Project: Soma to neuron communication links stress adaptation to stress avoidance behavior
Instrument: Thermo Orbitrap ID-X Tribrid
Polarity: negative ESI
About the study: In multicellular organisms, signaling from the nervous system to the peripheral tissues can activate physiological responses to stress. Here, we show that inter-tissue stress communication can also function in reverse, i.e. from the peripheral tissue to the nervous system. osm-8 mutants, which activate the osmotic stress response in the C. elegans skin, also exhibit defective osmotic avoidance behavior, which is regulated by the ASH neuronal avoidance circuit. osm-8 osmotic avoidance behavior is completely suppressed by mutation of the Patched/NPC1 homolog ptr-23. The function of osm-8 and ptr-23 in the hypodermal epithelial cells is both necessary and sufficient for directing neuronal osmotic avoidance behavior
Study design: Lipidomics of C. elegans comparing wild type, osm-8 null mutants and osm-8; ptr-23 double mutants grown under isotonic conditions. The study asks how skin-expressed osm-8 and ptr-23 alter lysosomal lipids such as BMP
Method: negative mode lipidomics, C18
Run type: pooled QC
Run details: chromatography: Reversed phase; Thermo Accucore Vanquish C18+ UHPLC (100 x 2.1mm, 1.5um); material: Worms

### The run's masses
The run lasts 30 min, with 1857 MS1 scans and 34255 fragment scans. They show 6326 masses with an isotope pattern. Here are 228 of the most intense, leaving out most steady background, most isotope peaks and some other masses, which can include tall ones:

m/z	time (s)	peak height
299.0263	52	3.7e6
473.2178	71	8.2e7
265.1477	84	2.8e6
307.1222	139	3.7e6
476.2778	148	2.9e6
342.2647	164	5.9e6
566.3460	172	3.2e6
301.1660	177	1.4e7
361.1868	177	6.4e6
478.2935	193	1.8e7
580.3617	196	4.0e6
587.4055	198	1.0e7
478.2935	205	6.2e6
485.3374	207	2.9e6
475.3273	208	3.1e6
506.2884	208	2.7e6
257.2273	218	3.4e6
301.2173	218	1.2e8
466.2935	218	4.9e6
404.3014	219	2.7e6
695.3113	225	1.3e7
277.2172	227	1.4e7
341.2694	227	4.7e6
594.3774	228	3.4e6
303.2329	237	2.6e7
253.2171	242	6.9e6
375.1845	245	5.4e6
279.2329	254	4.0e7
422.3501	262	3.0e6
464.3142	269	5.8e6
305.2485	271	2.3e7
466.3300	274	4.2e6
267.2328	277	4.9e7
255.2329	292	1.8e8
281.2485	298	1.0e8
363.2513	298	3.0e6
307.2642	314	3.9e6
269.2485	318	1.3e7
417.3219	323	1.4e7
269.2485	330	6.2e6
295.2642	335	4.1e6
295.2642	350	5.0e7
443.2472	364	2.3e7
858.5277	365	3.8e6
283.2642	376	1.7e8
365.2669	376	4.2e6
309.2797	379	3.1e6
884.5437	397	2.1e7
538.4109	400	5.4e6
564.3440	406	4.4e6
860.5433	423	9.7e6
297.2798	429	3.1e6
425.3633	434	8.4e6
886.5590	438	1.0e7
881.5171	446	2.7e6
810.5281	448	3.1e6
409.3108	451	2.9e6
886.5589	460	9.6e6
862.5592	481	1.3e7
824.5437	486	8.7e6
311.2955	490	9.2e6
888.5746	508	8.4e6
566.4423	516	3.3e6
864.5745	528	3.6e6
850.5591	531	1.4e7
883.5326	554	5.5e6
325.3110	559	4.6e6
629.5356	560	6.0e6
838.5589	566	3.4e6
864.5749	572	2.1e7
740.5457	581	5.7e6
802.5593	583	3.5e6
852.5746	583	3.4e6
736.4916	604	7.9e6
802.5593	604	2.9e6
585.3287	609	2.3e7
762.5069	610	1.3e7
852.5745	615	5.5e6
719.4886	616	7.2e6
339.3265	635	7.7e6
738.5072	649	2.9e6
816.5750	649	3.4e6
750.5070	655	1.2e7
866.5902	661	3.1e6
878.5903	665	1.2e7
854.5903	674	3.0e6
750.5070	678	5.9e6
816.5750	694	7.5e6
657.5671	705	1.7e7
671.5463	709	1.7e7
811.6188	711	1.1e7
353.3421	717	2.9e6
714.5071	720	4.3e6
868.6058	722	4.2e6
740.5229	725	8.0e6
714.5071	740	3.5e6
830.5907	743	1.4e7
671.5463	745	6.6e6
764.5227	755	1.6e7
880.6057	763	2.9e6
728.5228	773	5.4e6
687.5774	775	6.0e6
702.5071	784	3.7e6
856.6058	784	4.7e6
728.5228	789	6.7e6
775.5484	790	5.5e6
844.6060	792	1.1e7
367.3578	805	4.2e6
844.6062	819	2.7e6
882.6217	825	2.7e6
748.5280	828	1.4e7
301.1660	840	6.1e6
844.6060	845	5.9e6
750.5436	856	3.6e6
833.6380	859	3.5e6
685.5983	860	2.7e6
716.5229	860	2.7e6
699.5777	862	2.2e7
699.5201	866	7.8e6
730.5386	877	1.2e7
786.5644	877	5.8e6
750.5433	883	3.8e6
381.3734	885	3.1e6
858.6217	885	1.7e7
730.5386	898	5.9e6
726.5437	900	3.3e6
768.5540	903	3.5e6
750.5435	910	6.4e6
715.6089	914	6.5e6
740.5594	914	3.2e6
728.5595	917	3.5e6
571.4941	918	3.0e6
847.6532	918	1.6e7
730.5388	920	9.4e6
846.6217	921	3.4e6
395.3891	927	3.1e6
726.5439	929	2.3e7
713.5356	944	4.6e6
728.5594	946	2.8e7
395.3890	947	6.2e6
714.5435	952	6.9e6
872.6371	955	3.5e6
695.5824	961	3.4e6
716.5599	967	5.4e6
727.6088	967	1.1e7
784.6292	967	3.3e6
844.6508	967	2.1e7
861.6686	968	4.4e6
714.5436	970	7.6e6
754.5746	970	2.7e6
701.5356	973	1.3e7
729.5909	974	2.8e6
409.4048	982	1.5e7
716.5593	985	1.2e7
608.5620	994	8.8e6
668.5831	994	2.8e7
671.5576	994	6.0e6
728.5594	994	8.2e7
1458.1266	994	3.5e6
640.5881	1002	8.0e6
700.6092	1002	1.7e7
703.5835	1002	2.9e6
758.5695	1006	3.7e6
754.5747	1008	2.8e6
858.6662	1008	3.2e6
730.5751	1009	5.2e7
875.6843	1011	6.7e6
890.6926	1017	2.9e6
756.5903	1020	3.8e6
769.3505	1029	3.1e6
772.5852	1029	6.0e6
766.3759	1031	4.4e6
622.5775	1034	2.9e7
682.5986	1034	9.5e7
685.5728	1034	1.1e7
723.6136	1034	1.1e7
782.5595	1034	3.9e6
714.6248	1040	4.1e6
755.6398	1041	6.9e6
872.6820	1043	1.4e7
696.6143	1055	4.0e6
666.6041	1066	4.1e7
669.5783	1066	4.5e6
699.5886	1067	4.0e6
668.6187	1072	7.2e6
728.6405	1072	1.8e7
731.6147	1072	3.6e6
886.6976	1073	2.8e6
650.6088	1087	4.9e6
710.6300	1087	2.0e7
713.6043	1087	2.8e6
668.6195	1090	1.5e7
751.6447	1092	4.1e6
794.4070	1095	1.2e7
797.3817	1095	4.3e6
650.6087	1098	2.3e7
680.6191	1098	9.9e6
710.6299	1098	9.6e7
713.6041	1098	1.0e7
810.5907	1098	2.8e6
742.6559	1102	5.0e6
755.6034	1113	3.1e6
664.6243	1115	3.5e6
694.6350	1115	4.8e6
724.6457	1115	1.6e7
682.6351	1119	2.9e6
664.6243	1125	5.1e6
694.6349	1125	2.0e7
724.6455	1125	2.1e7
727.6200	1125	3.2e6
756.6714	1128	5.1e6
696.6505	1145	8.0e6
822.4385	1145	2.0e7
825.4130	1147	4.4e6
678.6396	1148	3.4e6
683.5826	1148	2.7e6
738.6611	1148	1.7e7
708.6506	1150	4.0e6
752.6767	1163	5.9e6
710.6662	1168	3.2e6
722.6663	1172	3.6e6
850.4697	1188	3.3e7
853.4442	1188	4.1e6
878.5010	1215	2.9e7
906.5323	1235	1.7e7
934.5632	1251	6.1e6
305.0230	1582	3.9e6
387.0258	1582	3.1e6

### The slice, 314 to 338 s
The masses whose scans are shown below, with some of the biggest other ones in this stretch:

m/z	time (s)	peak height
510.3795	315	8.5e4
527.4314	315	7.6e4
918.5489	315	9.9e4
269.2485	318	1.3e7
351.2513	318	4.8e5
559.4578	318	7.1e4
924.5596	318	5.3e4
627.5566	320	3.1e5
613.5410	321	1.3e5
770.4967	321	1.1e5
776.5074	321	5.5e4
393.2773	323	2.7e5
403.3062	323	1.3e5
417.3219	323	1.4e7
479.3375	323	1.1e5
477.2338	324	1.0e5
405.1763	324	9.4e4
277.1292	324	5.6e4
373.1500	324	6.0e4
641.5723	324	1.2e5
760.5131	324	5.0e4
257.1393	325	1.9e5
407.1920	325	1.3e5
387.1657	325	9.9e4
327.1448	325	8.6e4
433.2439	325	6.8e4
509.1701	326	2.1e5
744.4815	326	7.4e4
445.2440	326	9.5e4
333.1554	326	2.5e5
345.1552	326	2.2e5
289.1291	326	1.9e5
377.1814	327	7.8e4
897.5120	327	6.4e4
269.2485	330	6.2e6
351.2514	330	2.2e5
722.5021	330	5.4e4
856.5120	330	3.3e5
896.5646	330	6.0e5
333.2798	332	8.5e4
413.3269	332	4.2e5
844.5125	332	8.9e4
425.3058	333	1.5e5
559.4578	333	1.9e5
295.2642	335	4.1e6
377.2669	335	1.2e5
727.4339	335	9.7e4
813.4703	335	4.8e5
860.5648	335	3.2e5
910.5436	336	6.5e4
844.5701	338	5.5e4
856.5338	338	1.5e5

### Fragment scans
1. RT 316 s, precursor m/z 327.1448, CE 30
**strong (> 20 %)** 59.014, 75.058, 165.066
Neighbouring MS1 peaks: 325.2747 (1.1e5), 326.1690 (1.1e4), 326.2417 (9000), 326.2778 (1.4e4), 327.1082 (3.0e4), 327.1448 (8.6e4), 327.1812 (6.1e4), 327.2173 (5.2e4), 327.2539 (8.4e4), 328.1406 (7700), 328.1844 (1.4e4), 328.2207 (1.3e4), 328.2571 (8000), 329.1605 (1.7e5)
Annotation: Tentative composition C16H23O7-. Confidence 0.74. The spectrum may be mixed.
Annotated peaks:
  m/z 59.014 C2H3O2-

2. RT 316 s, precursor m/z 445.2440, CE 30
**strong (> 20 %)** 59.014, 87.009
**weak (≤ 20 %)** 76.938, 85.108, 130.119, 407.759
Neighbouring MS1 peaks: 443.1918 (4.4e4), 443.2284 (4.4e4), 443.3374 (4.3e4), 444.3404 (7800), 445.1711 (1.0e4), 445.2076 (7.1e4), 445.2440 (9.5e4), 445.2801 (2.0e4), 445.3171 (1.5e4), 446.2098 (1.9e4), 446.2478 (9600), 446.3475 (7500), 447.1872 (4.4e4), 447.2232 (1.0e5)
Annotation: Tentative composition C22H37O9-. This scan alone may not settle the call. Confidence 0.74. The spectrum may be mixed.
Annotated peaks:
  m/z 59.014 C2H3O2-
  m/z 87.009 C3H3O3-

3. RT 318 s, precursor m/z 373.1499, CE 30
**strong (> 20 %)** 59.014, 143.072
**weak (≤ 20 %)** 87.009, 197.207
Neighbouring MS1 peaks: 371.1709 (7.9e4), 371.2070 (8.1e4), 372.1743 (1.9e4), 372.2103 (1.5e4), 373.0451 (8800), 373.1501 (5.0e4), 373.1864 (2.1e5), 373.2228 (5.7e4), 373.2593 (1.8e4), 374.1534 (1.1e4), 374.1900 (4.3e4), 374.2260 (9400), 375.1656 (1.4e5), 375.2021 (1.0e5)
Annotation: Tentative composition C17H25O9-. Confidence 0.89. The spectrum may be mixed.
Annotated peaks:
  m/z 59.014 C2H3O2-
  m/z 87.009 C3H3O3-
  m/z 143.072 C7H11O3-

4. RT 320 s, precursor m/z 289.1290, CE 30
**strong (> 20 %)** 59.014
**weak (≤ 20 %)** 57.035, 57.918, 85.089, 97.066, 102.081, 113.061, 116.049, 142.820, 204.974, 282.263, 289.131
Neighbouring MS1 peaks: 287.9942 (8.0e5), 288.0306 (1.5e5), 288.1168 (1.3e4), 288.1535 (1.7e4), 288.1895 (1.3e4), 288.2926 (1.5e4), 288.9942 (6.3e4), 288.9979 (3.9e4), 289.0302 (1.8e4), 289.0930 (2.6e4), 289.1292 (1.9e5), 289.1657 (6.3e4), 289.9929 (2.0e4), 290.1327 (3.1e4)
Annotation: The ion is C13H21O7-. This scan alone may not settle the call. Confidence 0.91. The spectrum may be mixed.
Annotated peaks:
  m/z 57.035 C3H5O-
  m/z 59.014 C2H3O2-
  m/z 97.066 C6H9O-
  m/z 113.061 C6H9O2-
  m/z 289.131 precursor

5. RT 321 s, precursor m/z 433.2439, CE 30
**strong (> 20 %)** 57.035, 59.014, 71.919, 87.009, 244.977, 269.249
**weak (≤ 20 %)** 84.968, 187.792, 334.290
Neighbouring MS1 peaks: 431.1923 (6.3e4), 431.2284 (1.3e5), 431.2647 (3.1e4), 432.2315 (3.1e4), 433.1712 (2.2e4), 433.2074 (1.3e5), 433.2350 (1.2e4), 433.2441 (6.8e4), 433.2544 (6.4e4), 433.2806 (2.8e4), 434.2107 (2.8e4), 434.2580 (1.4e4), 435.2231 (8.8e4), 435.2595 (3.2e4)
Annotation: Tentative composition C21H37O9-. Confidence 0.62. The spectrum may be mixed.
Annotated peaks:
  m/z 57.035 C3H5O-
  m/z 59.014 C2H3O2-
  m/z 87.009 C3H3O3-
  m/z 269.249 C17H33O2-

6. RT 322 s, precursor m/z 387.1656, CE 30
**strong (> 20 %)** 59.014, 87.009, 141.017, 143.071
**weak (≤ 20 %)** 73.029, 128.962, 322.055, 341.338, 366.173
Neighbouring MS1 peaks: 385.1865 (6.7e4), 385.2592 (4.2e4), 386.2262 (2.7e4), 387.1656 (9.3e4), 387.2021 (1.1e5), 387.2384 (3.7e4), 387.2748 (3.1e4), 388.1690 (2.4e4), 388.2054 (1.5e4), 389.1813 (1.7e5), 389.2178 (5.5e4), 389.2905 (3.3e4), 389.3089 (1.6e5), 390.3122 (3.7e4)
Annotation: Tentative composition C18H27O9-. Confidence 0.57. The spectrum may be mixed.
Annotated peaks:
  m/z 59.014 C2H3O2-
  m/z 73.029 C3H5O2-
  m/z 87.009 C3H3O3-
  m/z 143.071 C7H11O3-

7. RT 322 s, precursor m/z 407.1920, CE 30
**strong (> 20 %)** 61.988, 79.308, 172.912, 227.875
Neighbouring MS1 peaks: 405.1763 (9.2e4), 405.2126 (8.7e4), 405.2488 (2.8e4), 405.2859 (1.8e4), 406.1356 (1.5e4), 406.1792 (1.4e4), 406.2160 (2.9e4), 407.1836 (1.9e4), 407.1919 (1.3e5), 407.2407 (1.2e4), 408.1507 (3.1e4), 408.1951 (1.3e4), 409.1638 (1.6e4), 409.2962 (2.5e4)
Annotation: Tentative composition C18H31O10-. This scan alone may not settle the call. Much of the strong signal is not assigned to this ion.

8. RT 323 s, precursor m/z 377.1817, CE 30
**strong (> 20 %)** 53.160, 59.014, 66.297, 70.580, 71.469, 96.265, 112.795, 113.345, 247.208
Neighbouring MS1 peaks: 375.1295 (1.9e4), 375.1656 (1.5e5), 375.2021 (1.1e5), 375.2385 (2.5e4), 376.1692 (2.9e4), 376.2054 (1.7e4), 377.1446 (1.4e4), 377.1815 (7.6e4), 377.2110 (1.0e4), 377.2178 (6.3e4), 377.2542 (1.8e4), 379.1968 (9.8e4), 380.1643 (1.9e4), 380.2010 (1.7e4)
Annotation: Tentative composition C17H29O9-. This scan alone may not settle the call. Much of the strong signal is not assigned to this ion. The spectrum may be mixed.

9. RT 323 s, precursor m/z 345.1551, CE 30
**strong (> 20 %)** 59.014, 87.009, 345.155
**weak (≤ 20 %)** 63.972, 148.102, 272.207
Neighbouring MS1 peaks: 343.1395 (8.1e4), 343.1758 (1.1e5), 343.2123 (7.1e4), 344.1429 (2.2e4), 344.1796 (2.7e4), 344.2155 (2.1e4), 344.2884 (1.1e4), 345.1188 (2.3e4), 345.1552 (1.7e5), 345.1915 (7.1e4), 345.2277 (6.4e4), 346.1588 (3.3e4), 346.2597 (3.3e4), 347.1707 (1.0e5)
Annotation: Tentative composition C16H25O8-. Confidence 0.88.
Annotated peaks:
  m/z 59.014 C2H3O2-
  m/z 87.009 C3H3O3-
  m/z 345.155 precursor

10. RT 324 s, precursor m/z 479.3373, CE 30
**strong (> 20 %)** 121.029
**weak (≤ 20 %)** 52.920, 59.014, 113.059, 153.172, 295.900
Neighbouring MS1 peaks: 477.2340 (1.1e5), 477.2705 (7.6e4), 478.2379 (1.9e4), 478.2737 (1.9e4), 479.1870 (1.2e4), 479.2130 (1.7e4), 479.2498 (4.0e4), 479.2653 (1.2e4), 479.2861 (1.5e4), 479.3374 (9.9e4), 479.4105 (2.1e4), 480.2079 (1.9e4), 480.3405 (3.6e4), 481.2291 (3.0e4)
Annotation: Tentative composition C28H47O6-. Confidence 0.83. The spectrum may be mixed.
Annotated peaks:
  m/z 59.014 C2H3O2-
  m/z 121.029 C7H5O2-

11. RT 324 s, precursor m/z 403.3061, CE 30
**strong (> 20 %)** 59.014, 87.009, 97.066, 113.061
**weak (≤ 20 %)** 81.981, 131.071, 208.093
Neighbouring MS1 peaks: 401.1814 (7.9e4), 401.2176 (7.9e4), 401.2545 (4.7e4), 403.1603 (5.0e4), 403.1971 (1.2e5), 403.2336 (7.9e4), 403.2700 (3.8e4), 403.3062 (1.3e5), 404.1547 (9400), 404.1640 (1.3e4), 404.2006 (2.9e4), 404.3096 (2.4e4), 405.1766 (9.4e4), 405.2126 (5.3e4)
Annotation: Tentative composition C22H43O6-. This scan alone may not settle the call. Confidence 0.90. The spectrum may be mixed.
Annotated peaks:
  m/z 59.014 C2H3O2-
  m/z 87.009 C3H3O3-
  m/z 97.066 C6H9O-
  m/z 113.061 C6H9O2-
  m/z 131.071 C6H11O3-

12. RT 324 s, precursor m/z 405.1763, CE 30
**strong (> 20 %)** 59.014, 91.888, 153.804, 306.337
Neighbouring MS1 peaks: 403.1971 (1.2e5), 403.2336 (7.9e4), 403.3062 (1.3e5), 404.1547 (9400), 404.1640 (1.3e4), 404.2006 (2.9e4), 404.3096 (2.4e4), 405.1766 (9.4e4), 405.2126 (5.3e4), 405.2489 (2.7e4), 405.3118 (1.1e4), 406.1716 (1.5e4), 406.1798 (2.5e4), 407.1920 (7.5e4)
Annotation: Tentative composition C18H29O10-. Confidence 0.79.
Annotated peaks:
  m/z 59.014 C2H3O2-

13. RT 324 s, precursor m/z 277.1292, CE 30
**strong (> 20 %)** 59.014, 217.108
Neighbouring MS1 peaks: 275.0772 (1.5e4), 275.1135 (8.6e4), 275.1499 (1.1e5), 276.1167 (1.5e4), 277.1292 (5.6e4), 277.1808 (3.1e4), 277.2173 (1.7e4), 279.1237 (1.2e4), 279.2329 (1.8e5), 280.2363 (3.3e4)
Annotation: The ion is C12H21O7-. Confidence 0.94.
Annotated peaks:
  m/z 59.014 C2H3O2-
  m/z 217.108 C10H17O5- (C2H4O2 lost)

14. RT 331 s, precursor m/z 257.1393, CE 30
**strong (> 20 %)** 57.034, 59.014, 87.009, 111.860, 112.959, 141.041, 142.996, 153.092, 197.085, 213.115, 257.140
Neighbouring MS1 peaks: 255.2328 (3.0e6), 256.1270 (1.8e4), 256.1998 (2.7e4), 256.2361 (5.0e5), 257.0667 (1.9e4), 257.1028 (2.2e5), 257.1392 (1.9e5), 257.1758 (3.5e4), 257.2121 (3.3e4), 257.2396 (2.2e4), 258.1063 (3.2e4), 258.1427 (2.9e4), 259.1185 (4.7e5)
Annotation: Tentative composition C13H21O5-. This scan alone may not settle the call. Confidence 0.90. The spectrum may be mixed.
Annotated peaks:
  m/z 57.034 C3H5O-
  m/z 59.014 C2H3O2-
  m/z 87.009 C3H3O3-
  m/z 153.092 C9H13O2-
  m/z 257.140 precursor

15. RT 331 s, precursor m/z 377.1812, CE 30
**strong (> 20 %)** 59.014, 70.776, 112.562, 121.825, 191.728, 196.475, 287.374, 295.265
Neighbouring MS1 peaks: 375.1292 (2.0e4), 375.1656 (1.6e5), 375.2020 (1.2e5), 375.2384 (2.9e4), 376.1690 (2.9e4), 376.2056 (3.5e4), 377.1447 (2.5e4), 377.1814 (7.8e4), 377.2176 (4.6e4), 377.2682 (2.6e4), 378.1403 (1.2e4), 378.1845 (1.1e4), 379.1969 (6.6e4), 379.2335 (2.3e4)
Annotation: The ion is C17H29O9-. This scan alone may not settle the call. Much of the strong signal is not assigned to this ion. The spectrum may be mixed.

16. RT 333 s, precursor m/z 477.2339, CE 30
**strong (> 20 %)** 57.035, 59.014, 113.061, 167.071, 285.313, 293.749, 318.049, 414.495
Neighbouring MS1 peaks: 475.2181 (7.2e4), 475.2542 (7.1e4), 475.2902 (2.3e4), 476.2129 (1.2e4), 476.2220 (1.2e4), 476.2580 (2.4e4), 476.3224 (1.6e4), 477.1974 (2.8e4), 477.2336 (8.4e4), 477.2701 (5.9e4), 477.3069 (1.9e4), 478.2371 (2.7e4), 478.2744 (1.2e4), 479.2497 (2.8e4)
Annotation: Tentative composition C22H37O11-. This scan alone may not settle the call. Confidence 0.88. The spectrum may be mixed.
Annotated peaks:
  m/z 57.035 C3H5O-
  m/z 59.014 C2H3O2-
  m/z 113.061 C6H9O2-
  m/z 167.071 C9H11O3-

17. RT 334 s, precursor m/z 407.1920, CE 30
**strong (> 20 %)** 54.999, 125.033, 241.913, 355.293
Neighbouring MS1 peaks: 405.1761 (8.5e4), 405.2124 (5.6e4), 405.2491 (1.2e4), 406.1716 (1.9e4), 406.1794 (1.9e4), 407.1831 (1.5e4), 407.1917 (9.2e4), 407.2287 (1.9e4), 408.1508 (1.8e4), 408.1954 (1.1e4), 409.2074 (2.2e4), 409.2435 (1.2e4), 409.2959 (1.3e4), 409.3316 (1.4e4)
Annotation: Tentative composition C18H31O10-. This scan alone may not settle the call. Much of the strong signal is not assigned to this ion.

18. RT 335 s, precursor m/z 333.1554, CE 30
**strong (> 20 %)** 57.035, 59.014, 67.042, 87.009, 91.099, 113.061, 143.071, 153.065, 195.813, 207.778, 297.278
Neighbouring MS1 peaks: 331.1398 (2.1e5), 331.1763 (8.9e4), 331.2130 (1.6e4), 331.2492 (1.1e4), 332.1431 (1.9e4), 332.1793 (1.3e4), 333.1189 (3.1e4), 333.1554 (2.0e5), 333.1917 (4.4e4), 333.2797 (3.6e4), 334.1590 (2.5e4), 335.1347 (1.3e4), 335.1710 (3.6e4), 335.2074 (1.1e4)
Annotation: Tentative composition C15H25O8-. Confidence 0.74.
Annotated peaks:
  m/z 57.035 C3H5O-
  m/z 59.014 C2H3O2-
  m/z 87.009 C3H3O3-
  m/z 113.061 C6H9O2-
  m/z 143.071 C7H11O3-

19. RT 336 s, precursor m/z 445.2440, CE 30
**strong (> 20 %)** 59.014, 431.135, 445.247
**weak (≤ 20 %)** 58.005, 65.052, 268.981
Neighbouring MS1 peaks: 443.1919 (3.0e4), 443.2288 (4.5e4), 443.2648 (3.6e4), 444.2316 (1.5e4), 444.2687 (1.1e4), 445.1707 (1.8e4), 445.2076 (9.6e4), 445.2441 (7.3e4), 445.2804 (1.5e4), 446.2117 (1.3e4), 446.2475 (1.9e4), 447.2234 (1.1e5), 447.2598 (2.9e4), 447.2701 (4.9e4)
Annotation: Tentative composition C22H37O9-. This scan alone may not settle the call. Confidence 0.86. The spectrum may be mixed.
Annotated peaks:
  m/z 59.014 C2H3O2-
  m/z 445.247 precursor

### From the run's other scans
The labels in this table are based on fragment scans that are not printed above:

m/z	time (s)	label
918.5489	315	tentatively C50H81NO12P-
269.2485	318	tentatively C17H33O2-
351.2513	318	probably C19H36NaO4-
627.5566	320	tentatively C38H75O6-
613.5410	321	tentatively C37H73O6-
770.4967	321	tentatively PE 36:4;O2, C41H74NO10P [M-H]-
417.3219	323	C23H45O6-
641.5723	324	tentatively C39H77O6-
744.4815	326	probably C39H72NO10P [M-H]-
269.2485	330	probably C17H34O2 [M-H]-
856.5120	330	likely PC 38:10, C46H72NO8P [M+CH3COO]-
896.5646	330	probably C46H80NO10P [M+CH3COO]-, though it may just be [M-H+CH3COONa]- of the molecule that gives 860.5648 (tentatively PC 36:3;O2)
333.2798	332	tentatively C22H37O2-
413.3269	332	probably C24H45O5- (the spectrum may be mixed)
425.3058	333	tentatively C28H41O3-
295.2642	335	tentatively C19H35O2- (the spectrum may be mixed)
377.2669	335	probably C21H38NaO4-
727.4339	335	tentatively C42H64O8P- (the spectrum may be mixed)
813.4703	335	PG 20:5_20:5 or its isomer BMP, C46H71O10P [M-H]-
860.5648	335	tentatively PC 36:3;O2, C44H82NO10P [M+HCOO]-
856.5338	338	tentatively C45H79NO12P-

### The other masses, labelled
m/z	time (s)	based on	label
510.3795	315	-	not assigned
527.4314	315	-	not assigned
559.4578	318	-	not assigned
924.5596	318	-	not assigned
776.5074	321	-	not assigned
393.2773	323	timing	probably [M+Cl]- of the molecule that gives 417.3219 (C21H42O4)
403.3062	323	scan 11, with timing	probably [M+HCOO]- of the molecule that gives 417.3219 (C21H42O4)
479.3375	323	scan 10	tentatively C28H47O6- (the spectrum may be mixed)
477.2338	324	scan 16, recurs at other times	tentatively C22H37O11- (the spectrum may be mixed) (perhaps background, or a peak's tail)
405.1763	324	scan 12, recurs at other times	tentatively C18H29O10- (perhaps background, or a peak's tail)
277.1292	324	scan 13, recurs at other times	C12H21O7- (perhaps background, or a peak's tail)
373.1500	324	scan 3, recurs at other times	tentatively C17H25O9- (the spectrum may be mixed) (perhaps background, or a peak's tail)
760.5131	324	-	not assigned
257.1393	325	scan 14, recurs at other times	tentatively C13H21O5- (the spectrum may be mixed) (perhaps background, or a peak's tail)
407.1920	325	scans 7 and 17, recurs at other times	tentatively C18H31O10- (the spectrum may be mixed) (perhaps background, or a peak's tail)
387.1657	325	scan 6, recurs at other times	tentatively C18H27O9- (the spectrum may be mixed) (perhaps background, or a peak's tail)
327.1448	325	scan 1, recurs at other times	tentatively C16H23O7- (the spectrum may be mixed) (perhaps background, or a peak's tail)
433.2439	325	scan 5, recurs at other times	tentatively C21H37O9- (the spectrum may be mixed) (perhaps background, or a peak's tail)
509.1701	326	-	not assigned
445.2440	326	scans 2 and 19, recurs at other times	tentatively C22H37O9- (the spectrum may be mixed) (perhaps background, or a peak's tail)
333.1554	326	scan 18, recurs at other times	tentatively C15H25O8- (perhaps background, or a peak's tail)
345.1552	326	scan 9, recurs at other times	tentatively C16H25O8- (perhaps background, or a peak's tail)
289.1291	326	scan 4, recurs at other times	probably C13H21O7- (the spectrum may be mixed) (perhaps background, or a peak's tail)
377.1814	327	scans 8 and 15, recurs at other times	tentatively C17H29O9- (the spectrum may be mixed) (perhaps background, or a peak's tail)
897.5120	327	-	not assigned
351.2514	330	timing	probably [M-H+CH3COONa]- of the molecule that gives 269.2485 (C17H34O2)
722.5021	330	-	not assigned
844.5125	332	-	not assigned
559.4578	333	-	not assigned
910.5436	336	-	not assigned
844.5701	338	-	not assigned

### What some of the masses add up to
- At 323 s, 3 masses probably come from one molecule, C21H42O4: 417.3219 [M+CH3COO]-, 403.3062 [M+HCOO]- and 393.2773 [M+Cl]-.
- At 330 s, 2 masses probably come from one molecule, C17H34O2: 269.2485 [M-H]- and 351.2514 [M-H+CH3COONa]-.